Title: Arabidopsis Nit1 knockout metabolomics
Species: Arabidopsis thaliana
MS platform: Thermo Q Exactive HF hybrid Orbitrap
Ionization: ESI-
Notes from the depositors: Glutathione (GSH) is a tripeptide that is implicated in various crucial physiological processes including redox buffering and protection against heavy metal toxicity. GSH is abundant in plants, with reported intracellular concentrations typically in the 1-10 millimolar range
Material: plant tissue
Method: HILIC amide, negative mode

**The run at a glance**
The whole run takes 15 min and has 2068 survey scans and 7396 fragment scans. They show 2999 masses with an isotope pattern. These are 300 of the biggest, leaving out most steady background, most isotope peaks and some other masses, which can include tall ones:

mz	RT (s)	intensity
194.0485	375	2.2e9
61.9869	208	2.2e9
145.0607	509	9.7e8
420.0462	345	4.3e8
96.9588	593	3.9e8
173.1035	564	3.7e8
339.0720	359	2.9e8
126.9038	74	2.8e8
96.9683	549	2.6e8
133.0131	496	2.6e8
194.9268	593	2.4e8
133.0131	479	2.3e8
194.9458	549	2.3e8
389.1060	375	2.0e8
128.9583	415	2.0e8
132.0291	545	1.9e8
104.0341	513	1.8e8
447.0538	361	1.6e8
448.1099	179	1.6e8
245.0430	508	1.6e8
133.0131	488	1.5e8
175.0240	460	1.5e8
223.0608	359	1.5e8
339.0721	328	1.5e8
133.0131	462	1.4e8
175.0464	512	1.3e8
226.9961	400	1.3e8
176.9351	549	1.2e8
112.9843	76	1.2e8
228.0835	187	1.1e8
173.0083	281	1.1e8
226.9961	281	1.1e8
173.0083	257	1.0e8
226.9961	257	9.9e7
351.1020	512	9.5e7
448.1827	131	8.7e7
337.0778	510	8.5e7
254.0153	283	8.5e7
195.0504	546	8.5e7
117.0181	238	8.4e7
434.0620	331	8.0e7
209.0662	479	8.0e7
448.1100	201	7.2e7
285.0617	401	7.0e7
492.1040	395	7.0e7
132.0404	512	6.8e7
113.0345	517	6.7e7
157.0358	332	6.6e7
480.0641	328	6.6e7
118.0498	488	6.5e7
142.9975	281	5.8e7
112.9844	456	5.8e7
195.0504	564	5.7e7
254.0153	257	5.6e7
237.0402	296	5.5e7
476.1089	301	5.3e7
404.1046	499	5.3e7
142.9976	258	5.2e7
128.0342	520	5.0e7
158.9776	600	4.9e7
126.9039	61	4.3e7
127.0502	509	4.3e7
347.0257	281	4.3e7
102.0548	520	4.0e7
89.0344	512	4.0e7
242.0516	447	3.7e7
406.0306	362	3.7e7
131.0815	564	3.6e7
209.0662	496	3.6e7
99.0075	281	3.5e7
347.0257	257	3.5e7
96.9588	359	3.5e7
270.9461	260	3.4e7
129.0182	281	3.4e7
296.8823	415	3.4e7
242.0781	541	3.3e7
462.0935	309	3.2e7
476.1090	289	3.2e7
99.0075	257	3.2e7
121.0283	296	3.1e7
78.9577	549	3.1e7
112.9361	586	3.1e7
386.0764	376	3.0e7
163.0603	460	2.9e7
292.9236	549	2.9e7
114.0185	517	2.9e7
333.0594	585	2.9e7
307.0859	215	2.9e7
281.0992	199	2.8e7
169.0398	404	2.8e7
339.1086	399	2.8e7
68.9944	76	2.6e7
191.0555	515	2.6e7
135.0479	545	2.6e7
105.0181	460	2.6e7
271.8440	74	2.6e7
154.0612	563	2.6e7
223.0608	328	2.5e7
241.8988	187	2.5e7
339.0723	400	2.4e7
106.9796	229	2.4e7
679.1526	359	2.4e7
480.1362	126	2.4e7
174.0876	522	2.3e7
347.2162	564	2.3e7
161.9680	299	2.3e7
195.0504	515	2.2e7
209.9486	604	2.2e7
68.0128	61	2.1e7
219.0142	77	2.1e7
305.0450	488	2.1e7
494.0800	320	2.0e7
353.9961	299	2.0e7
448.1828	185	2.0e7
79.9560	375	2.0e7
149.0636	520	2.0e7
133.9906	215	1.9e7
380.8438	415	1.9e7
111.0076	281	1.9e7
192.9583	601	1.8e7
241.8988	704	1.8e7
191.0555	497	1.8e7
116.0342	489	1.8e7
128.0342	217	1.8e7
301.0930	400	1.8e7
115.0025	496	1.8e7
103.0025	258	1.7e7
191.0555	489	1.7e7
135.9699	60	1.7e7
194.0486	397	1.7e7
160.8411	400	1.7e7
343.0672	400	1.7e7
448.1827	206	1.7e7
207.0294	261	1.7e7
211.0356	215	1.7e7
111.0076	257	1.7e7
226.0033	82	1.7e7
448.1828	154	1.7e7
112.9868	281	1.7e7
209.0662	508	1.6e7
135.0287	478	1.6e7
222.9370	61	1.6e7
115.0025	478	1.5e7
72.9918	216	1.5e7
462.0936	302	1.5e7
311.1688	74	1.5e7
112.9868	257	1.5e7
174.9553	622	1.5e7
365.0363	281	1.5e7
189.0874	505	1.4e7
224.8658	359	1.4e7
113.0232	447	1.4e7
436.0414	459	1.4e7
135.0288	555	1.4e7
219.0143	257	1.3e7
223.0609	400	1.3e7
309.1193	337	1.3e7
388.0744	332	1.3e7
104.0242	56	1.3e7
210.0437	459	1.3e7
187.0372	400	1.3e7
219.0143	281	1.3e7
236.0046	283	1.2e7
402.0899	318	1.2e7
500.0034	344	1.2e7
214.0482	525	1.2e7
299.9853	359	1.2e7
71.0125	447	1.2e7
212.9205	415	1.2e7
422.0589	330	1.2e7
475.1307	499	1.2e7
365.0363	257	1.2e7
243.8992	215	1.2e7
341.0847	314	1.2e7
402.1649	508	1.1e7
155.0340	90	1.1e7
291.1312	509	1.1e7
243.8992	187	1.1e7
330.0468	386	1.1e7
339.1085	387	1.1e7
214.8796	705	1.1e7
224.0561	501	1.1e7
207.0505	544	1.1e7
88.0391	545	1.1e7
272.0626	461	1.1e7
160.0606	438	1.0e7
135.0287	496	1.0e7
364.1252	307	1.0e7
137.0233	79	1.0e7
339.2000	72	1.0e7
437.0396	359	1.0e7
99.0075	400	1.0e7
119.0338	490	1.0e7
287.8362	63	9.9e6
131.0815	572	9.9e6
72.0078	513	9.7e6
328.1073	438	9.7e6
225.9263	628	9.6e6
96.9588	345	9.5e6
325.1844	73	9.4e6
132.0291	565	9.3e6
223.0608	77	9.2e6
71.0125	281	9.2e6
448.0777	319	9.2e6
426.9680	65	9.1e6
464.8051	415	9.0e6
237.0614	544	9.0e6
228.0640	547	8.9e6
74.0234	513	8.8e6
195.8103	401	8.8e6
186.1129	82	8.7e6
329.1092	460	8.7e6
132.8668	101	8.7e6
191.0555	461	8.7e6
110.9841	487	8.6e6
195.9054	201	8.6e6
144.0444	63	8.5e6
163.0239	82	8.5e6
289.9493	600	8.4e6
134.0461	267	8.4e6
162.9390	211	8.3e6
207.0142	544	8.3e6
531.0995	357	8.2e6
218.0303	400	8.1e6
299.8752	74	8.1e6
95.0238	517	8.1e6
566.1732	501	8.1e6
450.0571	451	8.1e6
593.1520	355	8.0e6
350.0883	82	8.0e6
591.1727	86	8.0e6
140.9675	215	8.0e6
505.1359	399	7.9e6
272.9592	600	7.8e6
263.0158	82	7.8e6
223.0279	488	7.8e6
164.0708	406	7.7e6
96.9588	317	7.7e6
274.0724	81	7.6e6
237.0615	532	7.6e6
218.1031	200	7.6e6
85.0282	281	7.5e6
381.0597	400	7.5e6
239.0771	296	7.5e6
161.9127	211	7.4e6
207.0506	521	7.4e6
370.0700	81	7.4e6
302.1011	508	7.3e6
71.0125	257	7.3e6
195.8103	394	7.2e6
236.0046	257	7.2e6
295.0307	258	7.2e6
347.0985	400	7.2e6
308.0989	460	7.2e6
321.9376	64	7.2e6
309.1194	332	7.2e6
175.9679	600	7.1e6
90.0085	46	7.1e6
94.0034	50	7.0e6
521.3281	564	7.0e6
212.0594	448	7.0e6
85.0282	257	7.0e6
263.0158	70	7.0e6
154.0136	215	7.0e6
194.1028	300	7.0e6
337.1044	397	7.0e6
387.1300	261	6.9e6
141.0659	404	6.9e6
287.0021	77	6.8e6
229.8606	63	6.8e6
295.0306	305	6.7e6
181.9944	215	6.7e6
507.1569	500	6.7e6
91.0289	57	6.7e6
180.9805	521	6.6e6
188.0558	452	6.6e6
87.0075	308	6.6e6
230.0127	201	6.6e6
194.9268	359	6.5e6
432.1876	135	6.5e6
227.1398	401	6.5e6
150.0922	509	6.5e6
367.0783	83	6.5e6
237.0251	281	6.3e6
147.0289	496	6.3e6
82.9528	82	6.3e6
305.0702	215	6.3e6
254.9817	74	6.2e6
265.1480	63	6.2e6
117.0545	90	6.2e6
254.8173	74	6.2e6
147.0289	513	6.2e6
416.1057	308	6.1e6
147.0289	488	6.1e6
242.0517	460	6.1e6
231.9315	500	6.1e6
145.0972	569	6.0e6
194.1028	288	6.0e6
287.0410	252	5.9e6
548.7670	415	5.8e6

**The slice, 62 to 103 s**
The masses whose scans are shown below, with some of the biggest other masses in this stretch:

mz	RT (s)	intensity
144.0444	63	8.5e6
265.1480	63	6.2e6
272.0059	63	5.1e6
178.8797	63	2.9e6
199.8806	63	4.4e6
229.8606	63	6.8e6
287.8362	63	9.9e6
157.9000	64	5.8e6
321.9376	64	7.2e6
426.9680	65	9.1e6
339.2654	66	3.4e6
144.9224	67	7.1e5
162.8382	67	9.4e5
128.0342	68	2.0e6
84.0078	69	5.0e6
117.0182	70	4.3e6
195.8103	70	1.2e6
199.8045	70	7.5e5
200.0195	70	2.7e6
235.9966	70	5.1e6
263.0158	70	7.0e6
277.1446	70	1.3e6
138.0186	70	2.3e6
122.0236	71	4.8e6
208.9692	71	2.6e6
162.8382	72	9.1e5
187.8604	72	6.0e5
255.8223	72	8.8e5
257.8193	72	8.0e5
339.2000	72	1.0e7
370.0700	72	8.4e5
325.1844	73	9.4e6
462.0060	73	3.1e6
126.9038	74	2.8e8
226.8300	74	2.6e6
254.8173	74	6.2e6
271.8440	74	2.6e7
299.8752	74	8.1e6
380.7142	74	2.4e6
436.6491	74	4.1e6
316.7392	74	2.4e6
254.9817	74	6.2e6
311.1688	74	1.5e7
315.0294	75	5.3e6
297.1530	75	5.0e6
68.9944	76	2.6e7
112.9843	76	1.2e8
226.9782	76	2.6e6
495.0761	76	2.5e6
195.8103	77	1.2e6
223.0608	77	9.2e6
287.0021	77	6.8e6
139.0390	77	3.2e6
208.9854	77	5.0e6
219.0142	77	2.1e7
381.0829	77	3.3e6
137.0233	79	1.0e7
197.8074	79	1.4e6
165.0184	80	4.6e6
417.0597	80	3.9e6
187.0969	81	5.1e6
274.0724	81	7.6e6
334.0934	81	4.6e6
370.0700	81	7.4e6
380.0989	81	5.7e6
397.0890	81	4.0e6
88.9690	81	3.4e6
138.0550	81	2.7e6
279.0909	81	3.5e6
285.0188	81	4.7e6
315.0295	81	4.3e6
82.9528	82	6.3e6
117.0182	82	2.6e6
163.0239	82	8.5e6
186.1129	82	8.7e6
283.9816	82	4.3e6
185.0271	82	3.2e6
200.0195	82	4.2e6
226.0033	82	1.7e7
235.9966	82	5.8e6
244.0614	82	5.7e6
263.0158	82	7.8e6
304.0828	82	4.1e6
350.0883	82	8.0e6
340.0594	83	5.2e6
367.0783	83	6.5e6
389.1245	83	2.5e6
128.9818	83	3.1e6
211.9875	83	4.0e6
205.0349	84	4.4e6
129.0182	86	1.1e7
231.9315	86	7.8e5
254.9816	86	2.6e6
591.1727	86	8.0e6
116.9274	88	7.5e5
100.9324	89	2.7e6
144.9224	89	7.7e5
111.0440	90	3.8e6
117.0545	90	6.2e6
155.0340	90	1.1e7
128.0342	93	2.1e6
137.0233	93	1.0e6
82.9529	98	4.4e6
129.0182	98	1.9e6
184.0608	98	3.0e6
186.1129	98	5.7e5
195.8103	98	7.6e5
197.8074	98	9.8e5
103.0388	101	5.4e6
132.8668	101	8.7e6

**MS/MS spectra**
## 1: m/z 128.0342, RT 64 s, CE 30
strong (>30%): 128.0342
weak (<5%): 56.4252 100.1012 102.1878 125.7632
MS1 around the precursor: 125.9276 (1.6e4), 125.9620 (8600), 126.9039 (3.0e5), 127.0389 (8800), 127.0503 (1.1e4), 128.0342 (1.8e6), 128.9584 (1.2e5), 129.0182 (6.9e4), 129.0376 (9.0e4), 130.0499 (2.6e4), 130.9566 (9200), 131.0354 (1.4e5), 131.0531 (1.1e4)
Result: Tentative composition C5H6NO3-. This scan alone may not settle the call.

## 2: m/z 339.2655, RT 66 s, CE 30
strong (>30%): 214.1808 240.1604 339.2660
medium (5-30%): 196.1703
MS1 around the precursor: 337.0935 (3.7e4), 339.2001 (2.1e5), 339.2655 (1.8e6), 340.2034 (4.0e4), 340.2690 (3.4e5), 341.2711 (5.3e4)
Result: Likely CUDA (internal standard), O=C(O)CCCCCCCCCCCNC(=O)NC1CCCCC1 or a close isomer (C19H36N2O3, [M-H]-). (p = 0.75).
Peaks:
  339.2660 = precursor
  214.1808 = C12H24NO2-
  196.1703 = C12H22NO-

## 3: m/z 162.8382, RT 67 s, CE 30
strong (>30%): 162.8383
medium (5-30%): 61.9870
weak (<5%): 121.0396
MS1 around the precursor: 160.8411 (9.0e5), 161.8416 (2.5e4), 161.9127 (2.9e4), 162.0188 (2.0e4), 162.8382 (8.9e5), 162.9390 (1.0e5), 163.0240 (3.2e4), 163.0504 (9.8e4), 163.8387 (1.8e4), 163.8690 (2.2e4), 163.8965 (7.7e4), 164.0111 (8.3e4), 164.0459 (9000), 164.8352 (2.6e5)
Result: Likely inorganic or metal-containing ion. This scan alone may not settle the call. (p = 0.78)

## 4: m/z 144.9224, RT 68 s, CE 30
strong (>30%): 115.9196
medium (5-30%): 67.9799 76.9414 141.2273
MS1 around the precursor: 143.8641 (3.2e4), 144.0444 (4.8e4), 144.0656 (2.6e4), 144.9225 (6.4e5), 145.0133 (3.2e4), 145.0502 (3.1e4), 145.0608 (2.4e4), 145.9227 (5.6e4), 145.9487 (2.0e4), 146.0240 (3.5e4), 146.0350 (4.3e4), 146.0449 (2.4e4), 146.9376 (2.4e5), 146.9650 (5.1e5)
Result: Likely inorganic or metal-containing ion. This scan alone may not settle the call. (p = 0.73)

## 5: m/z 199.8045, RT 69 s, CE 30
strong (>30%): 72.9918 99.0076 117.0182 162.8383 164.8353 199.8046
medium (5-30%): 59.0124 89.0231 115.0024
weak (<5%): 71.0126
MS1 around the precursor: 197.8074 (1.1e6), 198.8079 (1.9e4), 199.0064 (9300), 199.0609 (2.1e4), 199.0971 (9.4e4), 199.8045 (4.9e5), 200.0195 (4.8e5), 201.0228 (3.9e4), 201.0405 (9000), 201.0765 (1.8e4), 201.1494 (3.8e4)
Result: Likely inorganic or metal-containing ion. This scan alone may not settle the call. (p = 0.78) The spectrum may be mixed.

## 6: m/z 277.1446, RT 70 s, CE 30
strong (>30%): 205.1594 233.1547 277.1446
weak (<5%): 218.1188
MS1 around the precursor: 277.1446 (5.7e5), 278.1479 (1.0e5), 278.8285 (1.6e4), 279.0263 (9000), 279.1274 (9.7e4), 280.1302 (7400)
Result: Tentative composition C16H21O4-. (p = 0.83).
Possible structures for C16H22O4 [M-H]- (probability):
  2-(3,5-dibutyl-4-hydroxyphenyl)-2-oxoacetic acid, CCCCc1cc(C(=O)C(=O)O)cc(CCCC)c1O 0.09
  CC1C=CC2C3CCCCC3COC(=O)C2C1C(=O)O 0.05
  something else 0.86
Peaks:
  277.1446 = precursor
  205.1594 = C14H21O-

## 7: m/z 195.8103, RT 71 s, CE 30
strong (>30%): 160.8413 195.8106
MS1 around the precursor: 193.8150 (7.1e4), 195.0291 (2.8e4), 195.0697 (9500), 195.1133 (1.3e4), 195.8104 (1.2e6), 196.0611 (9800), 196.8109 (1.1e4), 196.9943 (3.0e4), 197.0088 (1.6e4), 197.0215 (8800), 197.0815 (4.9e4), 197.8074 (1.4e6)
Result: Likely inorganic or metal-containing ion. (p = 0.80)

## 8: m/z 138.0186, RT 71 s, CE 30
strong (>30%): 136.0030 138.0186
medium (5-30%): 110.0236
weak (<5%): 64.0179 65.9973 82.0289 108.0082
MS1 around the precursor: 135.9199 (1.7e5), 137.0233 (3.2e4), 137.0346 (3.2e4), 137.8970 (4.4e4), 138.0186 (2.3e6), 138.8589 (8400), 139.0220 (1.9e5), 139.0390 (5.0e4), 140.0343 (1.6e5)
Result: Ion C6H4NO3-, likely [M-H]- of C6H5NO3; structure open.

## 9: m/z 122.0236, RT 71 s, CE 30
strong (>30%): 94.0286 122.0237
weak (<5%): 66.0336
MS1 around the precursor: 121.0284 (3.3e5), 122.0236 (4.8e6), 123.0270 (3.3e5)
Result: Ion C6H4NO2-, likely [M-H]- of C6H5NO2; structure open. (p = 0.87).
Peaks:
  122.0237 = precursor
  94.0286 = C5H4NO-
  66.0336 = C4H4N-

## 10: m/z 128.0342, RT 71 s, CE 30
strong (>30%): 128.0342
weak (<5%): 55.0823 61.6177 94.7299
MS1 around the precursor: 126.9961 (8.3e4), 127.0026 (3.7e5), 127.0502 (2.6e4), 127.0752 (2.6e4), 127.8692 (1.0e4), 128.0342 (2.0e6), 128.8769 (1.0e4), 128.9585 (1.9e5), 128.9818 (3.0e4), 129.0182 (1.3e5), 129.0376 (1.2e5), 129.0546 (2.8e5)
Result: Tentative composition C5H6NO3-. This scan alone may not settle the call.

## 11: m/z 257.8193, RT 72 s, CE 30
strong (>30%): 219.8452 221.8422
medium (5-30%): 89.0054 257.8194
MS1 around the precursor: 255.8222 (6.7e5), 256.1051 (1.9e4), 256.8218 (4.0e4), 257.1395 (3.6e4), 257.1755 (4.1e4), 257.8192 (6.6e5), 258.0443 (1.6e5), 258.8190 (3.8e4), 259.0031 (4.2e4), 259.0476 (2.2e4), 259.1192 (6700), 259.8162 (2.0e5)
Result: Likely inorganic or metal-containing ion. This scan alone may not settle the call. (p = 0.78)

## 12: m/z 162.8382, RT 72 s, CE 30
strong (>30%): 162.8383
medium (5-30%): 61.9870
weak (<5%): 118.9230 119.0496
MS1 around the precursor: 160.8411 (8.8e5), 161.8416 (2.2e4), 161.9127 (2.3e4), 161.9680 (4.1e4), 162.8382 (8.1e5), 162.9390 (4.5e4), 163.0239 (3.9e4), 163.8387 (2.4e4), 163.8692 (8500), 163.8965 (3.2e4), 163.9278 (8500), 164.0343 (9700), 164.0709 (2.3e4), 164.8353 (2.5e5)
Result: Likely inorganic or metal-containing ion. This scan alone may not settle the call. (p = 0.78)

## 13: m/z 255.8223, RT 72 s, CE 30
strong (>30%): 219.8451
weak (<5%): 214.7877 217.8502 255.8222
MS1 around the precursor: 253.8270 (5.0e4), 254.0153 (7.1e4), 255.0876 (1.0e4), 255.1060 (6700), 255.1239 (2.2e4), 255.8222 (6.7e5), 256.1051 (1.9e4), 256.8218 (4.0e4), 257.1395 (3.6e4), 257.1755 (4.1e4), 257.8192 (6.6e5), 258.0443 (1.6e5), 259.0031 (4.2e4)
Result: Likely inorganic or metal-containing ion. This scan alone may not settle the call. (p = 0.78)

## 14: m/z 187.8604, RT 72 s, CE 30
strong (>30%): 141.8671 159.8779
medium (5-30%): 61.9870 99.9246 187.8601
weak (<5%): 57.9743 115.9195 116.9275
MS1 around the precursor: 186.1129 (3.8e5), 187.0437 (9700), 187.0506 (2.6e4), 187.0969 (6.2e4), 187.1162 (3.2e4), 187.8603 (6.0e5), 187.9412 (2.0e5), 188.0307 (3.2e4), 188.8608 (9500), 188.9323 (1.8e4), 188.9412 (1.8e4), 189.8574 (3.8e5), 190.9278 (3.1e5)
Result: Likely inorganic or metal-containing ion. (p = 0.80)

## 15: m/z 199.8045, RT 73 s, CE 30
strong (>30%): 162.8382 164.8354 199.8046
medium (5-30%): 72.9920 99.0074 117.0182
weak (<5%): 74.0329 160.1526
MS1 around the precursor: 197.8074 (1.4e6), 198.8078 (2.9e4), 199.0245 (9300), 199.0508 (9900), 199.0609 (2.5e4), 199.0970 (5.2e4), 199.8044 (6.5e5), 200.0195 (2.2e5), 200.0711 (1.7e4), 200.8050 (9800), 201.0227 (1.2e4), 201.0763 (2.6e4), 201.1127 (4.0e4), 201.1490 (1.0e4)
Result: Likely inorganic or metal-containing ion. (p = 0.80)

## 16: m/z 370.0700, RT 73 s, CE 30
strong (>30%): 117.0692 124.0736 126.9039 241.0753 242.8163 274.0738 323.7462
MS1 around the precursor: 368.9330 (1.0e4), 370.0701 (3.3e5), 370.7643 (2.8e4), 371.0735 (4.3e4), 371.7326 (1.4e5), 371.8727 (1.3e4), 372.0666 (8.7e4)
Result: Tentative composition C16H17ClNO7-. Another ion of the same compound would help confirm this. Some main peaks are unassigned, so the spectrum may be mixed.

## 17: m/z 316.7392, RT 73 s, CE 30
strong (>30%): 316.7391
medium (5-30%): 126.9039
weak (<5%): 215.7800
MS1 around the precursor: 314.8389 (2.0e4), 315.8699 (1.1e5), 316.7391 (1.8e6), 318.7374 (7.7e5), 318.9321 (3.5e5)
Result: Likely inorganic or metal-containing ion. This scan alone may not settle the call. (p = 0.78)

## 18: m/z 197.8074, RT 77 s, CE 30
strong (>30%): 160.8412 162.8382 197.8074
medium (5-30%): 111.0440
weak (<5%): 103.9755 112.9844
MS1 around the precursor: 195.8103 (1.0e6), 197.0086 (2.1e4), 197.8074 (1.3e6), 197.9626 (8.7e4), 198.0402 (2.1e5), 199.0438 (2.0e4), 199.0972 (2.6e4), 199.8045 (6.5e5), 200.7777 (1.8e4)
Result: Likely inorganic or metal-containing ion. (p = 0.80)

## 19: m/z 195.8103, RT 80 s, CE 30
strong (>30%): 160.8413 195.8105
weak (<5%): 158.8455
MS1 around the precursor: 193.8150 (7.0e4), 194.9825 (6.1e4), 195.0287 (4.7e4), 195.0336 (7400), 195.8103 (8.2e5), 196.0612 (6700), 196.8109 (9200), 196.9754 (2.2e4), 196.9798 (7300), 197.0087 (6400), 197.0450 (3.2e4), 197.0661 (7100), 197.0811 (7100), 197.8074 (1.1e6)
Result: Likely inorganic or metal-containing ion. (p = 0.80)

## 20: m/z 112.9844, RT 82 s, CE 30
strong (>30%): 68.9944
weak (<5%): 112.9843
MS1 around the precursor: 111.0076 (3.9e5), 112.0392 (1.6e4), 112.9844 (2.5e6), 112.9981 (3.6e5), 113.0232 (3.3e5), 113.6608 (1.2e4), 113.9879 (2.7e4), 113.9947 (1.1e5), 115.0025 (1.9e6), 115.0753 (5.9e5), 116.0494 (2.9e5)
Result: [M-H]- of C2HF3O2, probably Trifluoroacetic acid, O=C(O)C(F)(F)F. (p = 0.82). Class: Carboxylic acids and derivatives.
Possible structures for C2HF3O2 [M-H]- (probability):
  Trifluoroacetic acid, O=C(O)C(F)(F)F 0.82
  something else 0.18
Peaks:
  112.9843 = precursor
  68.9944 = CF3-

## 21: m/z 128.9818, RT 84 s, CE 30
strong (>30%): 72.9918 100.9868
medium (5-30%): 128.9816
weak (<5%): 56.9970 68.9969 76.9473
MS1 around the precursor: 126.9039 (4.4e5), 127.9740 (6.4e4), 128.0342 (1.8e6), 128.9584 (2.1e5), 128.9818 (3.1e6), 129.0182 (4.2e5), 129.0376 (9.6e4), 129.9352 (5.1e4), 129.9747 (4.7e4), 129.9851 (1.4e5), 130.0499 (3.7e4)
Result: Ion C4HO5-, likely [M-H]- of C4H2O5; structure open. (p = 0.76).
Peaks:
  128.9816 = precursor
  100.9868 = C3HO4-
  72.9918 = C2HO3-

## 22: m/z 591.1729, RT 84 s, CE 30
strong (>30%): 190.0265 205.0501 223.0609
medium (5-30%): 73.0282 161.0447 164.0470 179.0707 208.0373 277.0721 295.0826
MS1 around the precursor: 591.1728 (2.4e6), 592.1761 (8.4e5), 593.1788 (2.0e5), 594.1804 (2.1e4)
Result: Likely Disinapoyl Hexoside, COc1cc(C=CC(=O)OC2OC(CO)C(O)C(O)C2OC(=O)C=Cc2cc(OC)c(O)c(OC)c2)cc(OC)c1O or a close isomer (C28H32O14, [M-H]-). (p = 0.88). Class: Cinnamic acids and derivatives.
Possible structures for C28H32O14 [M-H]- (probability):
  Disinapoyl Hexoside, COc1cc(C=CC(=O)OC2OC(CO)C(O)C(O)C2OC(=O)C=Cc2cc(OC)c(O)c(OC)c2)cc(OC)c1O 0.26
  something else 0.74
Peaks:
  223.0609 = C11H11O5-
  205.0501 = C11H9O4-
  179.0707 = C10H11O3-
  161.0447 = C6H9O5-
  73.0282 = C3H5O2-

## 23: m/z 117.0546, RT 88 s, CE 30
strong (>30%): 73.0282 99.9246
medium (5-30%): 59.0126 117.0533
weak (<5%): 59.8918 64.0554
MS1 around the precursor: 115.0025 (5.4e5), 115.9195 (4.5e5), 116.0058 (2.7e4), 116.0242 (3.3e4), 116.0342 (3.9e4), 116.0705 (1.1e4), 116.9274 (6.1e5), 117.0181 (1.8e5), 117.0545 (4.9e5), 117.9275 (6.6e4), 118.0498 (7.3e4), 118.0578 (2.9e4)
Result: Small ions: 73.0282 C3H5O2-, 59.0126 C2H3O2-. The spectrum may be mixed.

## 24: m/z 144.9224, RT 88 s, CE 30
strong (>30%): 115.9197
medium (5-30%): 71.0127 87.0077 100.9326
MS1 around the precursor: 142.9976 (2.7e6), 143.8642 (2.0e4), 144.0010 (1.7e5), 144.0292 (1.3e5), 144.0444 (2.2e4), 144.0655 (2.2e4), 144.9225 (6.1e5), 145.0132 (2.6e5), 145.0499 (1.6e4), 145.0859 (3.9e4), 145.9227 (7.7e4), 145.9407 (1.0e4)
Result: Likely inorganic or metal-containing ion. (p = 0.80)

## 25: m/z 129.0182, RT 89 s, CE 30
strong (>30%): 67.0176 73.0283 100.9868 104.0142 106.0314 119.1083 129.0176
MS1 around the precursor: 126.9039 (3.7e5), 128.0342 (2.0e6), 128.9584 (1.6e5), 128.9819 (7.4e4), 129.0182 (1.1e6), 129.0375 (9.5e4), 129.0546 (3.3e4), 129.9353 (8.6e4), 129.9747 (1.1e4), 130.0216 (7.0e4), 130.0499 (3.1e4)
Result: The ion is C5H5O4-. This scan alone may not settle the call. (p = 0.91).
Peaks:
  129.0176 = precursor
  100.9868 = C3HO4-
  73.0283 = C3H5O2-
  67.0176 = C4H3O-

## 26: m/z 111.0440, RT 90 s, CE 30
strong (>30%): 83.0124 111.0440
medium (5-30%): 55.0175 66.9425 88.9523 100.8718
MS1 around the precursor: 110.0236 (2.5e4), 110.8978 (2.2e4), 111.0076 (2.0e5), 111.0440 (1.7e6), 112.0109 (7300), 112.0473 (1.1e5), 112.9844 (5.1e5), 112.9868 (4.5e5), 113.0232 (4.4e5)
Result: Mass differences fit C2H4 to 83.0124. Small ions: 55.0175 C3H3O-.

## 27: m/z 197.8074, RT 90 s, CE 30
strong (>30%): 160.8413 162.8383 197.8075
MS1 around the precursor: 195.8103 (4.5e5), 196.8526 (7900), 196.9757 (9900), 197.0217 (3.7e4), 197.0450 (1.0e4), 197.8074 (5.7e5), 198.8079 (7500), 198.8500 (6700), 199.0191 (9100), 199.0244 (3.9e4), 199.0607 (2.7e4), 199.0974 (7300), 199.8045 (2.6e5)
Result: Likely inorganic or metal-containing ion. This scan alone may not settle the call. (p = 0.74)

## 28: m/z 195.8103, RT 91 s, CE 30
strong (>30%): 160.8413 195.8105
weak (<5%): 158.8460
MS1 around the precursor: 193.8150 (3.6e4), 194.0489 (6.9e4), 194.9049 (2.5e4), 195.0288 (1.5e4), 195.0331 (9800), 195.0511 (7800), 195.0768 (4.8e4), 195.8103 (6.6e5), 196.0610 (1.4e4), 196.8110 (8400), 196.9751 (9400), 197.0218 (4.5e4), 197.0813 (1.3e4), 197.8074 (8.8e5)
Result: Likely inorganic or metal-containing ion. (p = 0.80)

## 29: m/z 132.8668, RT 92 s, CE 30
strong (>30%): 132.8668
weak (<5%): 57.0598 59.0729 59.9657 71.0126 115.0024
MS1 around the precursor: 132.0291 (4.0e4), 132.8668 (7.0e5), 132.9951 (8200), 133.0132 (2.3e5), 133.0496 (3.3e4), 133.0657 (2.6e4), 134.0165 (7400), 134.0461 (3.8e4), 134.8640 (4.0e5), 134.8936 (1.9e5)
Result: Unknown.

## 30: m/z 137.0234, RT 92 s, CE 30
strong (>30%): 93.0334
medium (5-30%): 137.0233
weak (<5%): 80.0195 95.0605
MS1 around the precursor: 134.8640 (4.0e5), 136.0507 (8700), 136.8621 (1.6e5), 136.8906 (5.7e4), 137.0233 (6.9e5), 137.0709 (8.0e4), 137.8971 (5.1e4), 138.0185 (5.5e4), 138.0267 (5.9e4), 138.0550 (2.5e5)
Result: Ion C7H5O3-, likely [M-H]- of C7H6O3; structure open. This scan alone may not settle the call. (p = 0.73).
Possible structures for C7H6O3 [M-H]- (probability):
  Salicylic acid, O=C(O)c1ccccc1O 0.23
  4-Hydroxybenzoic acid, O=C(O)c1ccc(O)cc1 0.12
  O=C(O)C1=CC(=CO)C=C1 0.07
  3-hydroxybenzoic acid, O=C(O)c1cccc(O)c1 0.07
  something else 0.51
Peaks:
  137.0233 = precursor
  93.0334 = C6H5O-

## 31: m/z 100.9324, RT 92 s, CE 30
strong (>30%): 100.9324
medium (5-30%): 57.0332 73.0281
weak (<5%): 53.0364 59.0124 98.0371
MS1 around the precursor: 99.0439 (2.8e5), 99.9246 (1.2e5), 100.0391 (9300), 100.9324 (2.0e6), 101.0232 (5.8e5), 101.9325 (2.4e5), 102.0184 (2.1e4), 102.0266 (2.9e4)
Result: Unassigned.

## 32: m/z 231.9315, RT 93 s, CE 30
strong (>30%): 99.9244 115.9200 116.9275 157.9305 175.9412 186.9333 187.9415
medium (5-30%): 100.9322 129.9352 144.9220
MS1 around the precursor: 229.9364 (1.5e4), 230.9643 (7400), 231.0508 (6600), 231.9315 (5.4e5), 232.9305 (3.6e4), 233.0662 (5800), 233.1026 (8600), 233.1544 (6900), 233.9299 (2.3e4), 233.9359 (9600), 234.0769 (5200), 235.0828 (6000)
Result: Likely inorganic or metal-containing ion. (p = 0.80)

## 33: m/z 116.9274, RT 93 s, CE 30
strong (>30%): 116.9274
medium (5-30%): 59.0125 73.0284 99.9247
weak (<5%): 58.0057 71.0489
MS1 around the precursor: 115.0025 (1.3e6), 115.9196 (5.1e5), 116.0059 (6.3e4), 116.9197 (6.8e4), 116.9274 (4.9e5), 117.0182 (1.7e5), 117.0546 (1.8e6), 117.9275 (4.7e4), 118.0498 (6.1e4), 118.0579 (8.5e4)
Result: No confident match or formula. The spectrum may be mixed.

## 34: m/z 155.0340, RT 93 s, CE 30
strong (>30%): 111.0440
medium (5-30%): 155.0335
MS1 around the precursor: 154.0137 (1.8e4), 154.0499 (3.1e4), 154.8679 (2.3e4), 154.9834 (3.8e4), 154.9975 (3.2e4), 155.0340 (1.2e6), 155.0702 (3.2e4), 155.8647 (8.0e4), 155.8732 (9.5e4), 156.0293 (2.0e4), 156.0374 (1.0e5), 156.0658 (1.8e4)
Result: Tentative composition C7H7O4-. Another ion of the same compound would help confirm this. (p = 0.87).
Peaks:
  155.0335 = precursor
  111.0440 = C6H7O2-

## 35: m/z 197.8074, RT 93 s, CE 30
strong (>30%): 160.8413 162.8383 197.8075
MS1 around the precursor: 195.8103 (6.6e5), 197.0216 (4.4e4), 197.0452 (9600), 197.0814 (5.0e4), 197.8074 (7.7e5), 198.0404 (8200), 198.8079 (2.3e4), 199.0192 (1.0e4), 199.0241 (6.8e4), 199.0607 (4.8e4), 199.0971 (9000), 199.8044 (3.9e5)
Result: Likely inorganic or metal-containing ion. This scan alone may not settle the call. (p = 0.72)

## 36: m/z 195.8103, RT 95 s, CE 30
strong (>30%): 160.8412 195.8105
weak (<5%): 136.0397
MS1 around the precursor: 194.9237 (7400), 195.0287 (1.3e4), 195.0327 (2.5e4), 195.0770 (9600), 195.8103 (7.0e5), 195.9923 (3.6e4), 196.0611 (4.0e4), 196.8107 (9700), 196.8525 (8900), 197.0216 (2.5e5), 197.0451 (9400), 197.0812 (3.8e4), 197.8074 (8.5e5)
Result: Likely inorganic or metal-containing ion. This scan alone may not settle the call. (p = 0.76)

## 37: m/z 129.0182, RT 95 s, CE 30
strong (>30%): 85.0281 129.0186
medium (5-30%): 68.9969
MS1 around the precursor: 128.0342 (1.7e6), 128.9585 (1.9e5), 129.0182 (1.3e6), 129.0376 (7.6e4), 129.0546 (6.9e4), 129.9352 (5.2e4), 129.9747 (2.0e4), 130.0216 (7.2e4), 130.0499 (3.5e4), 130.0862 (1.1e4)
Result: The ion is C5H5O4-. This scan alone may not settle the call. (p = 0.98).
Peaks:
  129.0186 = precursor
  85.0281 = C4H5O2-
  68.9969 = C3HO2-

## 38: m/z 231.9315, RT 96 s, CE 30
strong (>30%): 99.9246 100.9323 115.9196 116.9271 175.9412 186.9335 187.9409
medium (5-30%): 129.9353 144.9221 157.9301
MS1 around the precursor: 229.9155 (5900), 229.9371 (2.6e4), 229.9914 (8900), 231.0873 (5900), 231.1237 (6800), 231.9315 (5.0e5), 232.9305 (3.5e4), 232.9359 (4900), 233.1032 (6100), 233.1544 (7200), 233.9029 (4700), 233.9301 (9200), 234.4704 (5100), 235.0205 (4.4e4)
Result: Likely inorganic or metal-containing ion. (p = 0.80)

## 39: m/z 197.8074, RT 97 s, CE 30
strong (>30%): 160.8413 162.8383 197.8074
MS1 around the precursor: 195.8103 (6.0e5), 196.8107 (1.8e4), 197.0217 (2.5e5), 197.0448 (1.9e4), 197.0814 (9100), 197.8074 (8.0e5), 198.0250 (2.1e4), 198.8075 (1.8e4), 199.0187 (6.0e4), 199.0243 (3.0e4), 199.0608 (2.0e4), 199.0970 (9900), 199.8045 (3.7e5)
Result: Likely inorganic or metal-containing ion. This scan alone may not settle the call. (p = 0.54)

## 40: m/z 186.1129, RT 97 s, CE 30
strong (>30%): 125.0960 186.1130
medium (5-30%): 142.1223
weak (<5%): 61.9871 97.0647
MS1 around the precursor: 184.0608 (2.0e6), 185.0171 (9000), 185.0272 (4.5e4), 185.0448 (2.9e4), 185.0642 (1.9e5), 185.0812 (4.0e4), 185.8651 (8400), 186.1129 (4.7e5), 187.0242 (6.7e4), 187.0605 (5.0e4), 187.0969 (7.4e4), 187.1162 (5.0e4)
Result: Tentatively 9-amino-9-oxononanoic acid, NC(=O)CCCCCCCC(=O)O or a related isomer (C9H17NO3, [M-H]-). (p = 0.52). Class: Fatty Acyls.
Possible structures for C9H17NO3 [M-H]- (probability):
  9-amino-9-oxononanoic acid, NC(=O)CCCCCCCC(=O)O 0.37
  8-amino-2-methyl-8-oxooctanoic acid, CC(CCCCCC(N)=O)C(=O)O 0.04
  something else 0.59
Peaks:
  186.1130 = precursor
  142.1223 = C8H16NO-
  125.0960 = C8H13O-

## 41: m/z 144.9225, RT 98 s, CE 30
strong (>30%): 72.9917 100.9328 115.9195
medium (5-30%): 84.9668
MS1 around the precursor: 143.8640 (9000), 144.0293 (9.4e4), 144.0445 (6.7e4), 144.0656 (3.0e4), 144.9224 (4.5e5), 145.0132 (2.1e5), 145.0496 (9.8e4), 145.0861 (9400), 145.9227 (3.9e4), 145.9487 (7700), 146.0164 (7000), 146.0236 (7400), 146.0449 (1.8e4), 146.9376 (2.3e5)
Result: Likely inorganic or metal-containing ion. (p = 0.80)

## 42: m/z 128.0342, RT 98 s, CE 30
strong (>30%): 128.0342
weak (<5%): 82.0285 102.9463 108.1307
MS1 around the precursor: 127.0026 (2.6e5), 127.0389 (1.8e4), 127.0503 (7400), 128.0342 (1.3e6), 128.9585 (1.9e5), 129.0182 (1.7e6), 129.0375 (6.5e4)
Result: The ion is C5H6NO3-. This scan alone may not settle the call.

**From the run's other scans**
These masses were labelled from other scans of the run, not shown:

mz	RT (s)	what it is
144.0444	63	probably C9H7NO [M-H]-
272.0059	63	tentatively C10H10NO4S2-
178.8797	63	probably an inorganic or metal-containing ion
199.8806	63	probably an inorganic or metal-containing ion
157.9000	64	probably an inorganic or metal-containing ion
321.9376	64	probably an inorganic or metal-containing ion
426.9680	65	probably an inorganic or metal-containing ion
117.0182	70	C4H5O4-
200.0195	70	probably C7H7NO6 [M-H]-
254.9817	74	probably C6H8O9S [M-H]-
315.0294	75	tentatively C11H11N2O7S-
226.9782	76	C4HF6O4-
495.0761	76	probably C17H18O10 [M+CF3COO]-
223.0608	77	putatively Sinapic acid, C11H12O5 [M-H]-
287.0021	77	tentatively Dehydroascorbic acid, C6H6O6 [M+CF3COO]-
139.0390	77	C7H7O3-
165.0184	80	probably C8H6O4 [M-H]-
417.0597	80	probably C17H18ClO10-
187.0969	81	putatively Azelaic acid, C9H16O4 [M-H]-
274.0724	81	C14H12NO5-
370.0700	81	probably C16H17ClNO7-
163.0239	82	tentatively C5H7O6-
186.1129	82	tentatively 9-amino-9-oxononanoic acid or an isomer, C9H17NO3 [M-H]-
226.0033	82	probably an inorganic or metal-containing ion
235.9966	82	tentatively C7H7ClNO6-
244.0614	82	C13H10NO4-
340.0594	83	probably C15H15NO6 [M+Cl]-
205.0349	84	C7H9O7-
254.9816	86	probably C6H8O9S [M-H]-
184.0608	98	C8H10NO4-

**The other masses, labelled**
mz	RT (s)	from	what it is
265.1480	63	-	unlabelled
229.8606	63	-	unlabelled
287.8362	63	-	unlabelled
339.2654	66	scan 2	likely CUDA (internal standard) or an isomer, C19H36N2O3 [M-H]-, often an added standard
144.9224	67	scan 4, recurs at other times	probably an inorganic or metal-containing ion (perhaps background, or a peak's tail)
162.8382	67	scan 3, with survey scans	probably an isotope peak of 160.8411
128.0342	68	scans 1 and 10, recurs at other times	tentatively C5H6NO3- (perhaps background, or a peak's tail)
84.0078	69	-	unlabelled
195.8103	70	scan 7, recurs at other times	probably an inorganic or metal-containing ion (perhaps background, or a peak's tail)
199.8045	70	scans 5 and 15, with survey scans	probably an isotope peak of 197.8074
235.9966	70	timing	probably [M+Cl]- of the molecule that gives 200.0195 (C7H7NO6)
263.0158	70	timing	probably [M+NO3]- of the molecule that gives 200.0195 (C7H7NO6)
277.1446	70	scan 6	tentatively C16H21O4-
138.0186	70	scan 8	probably C6H5NO3 [M-H]-
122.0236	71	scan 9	probably C6H5NO2 [M-H]-
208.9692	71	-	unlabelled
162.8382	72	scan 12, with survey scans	probably an isotope peak of 160.8411
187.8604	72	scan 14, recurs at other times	probably an inorganic or metal-containing ion (perhaps background, or a peak's tail)
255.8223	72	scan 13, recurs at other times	probably an inorganic or metal-containing ion (perhaps background, or a peak's tail)
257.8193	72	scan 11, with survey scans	probably an isotope peak of 255.8223
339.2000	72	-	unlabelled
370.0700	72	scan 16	tentatively C16H17ClNO7- (the spectrum may be mixed)
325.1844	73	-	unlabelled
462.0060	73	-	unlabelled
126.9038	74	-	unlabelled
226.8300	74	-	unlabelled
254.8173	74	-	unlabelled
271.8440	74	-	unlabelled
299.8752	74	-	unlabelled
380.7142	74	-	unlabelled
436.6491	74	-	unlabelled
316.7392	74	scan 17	probably an inorganic or metal-containing ion
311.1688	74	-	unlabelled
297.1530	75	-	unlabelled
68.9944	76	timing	probably an in-source fragment of the molecule that gives 112.9843 (likely Trifluoroacetic acid), usually a lab contaminant
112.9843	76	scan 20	likely Trifluoroacetic acid, C2HF3O2 [M-H]-, usually a lab contaminant
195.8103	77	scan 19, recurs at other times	probably an inorganic or metal-containing ion (perhaps background, or a peak's tail)
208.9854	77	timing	probably [M+Cl]- of the molecule that gives 287.0021 (tentatively Dehydroascorbic acid)
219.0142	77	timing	probably [M+HCOO]- of the molecule that gives 287.0021 (tentatively Dehydroascorbic acid)
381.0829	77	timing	probably [M-H]- of the molecule that gives 495.0761 (C17H18O10)
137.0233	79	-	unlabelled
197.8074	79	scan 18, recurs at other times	probably an inorganic or metal-containing ion (perhaps background, or a peak's tail)
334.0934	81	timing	probably [M-H]- of the molecule that gives 370.0700 (C16H17NO7)
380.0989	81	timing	probably [M+HCOO]- of the molecule that gives 370.0700 (C16H17NO7)
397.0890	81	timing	probably [M+NO3]- of the molecule that gives 370.0700 (C16H17NO7)
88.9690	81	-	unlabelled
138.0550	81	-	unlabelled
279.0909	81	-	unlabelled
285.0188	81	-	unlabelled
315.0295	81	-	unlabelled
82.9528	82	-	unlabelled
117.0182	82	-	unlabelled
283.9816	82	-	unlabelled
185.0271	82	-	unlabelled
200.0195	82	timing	probably [M-H]- of the molecule that gives 235.9966 (tentatively C7H7NO6)
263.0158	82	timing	probably [M+NO3]- of the molecule that gives 235.9966 (tentatively C7H7NO6)
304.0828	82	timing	probably [M-H]- of the molecule that gives 340.0594 (C15H15NO6)
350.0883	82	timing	probably [M+HCOO]- of the molecule that gives 340.0594 (C15H15NO6)
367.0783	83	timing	probably [M+NO3]- of the molecule that gives 340.0594 (C15H15NO6)
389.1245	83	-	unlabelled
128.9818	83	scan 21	probably C4H2O5 [M-H]-
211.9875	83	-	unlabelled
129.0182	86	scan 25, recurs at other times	probably C5H5O4- (perhaps background, or a peak's tail)
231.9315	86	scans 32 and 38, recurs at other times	probably an inorganic or metal-containing ion (perhaps background, or a peak's tail)
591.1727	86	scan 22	likely Disinapoyl Hexoside or an isomer, C28H32O14 [M-H]-
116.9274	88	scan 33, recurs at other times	unlabelled (perhaps background, or a peak's tail)
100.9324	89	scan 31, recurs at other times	unlabelled (perhaps background, or a peak's tail)
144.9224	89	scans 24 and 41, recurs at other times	probably an inorganic or metal-containing ion (perhaps background, or a peak's tail)
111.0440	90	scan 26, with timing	probably an in-source fragment of the molecule that gives 155.0340 (tentatively C7H7O4-)
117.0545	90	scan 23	unlabelled
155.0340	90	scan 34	tentatively C7H7O4-
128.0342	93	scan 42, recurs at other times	probably C5H6NO3- (perhaps background, or a peak's tail)
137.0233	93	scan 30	probably C7H6O3 [M-H]-
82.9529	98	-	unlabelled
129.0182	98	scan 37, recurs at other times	probably C5H5O4- (perhaps background, or a peak's tail)
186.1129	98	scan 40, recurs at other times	tentatively 9-amino-9-oxononanoic acid or an isomer, C9H17NO3 [M-H]- (perhaps background, or a peak's tail)
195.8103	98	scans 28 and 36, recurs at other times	probably an inorganic or metal-containing ion (perhaps background, or a peak's tail)
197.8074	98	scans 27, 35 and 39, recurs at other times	probably an inorganic or metal-containing ion (perhaps background, or a peak's tail)
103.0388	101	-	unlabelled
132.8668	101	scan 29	unlabelled

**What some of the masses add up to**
- At 70 s, 3 masses probably come from one molecule, C7H7NO6: 200.0195 [M-H]-, 235.9966 [M+Cl]- and 263.0158 [M+NO3]-.
- At 76 s, 2 masses probably come from one molecule, likely Trifluoroacetic acid (C2HF3O2), usually a lab contaminant: 112.9843 [M-H]- and 68.9944 fragment.
- At 76 s, 2 masses probably come from one molecule, C17H18O10: 495.0761 [M+CF3COO]- and 381.0829 [M-H]-.
- At 77 s, 3 masses probably come from one molecule, tentatively Dehydroascorbic acid (C6H6O6): 287.0021 [M+CF3COO]-, 219.0142 [M+HCOO]- and 208.9854 [M+Cl]-.
- At 81 s, 4 masses probably come from one molecule, C16H17NO7: 370.0700 [M+Cl]-, 334.0934 [M-H]-, 380.0989 [M+HCOO]- and 397.0890 [M+NO3]-.
- At 82 s, 3 masses probably come from one molecule, C7H7NO6: 235.9966 [M+Cl]-, 200.0195 [M-H]- and 263.0158 [M+NO3]-.
- At 83 s, 4 masses probably come from one molecule, C15H15NO6: 340.0594 [M+Cl]-, 304.0828 [M-H]-, 350.0883 [M+HCOO]- and 367.0783 [M+NO3]-.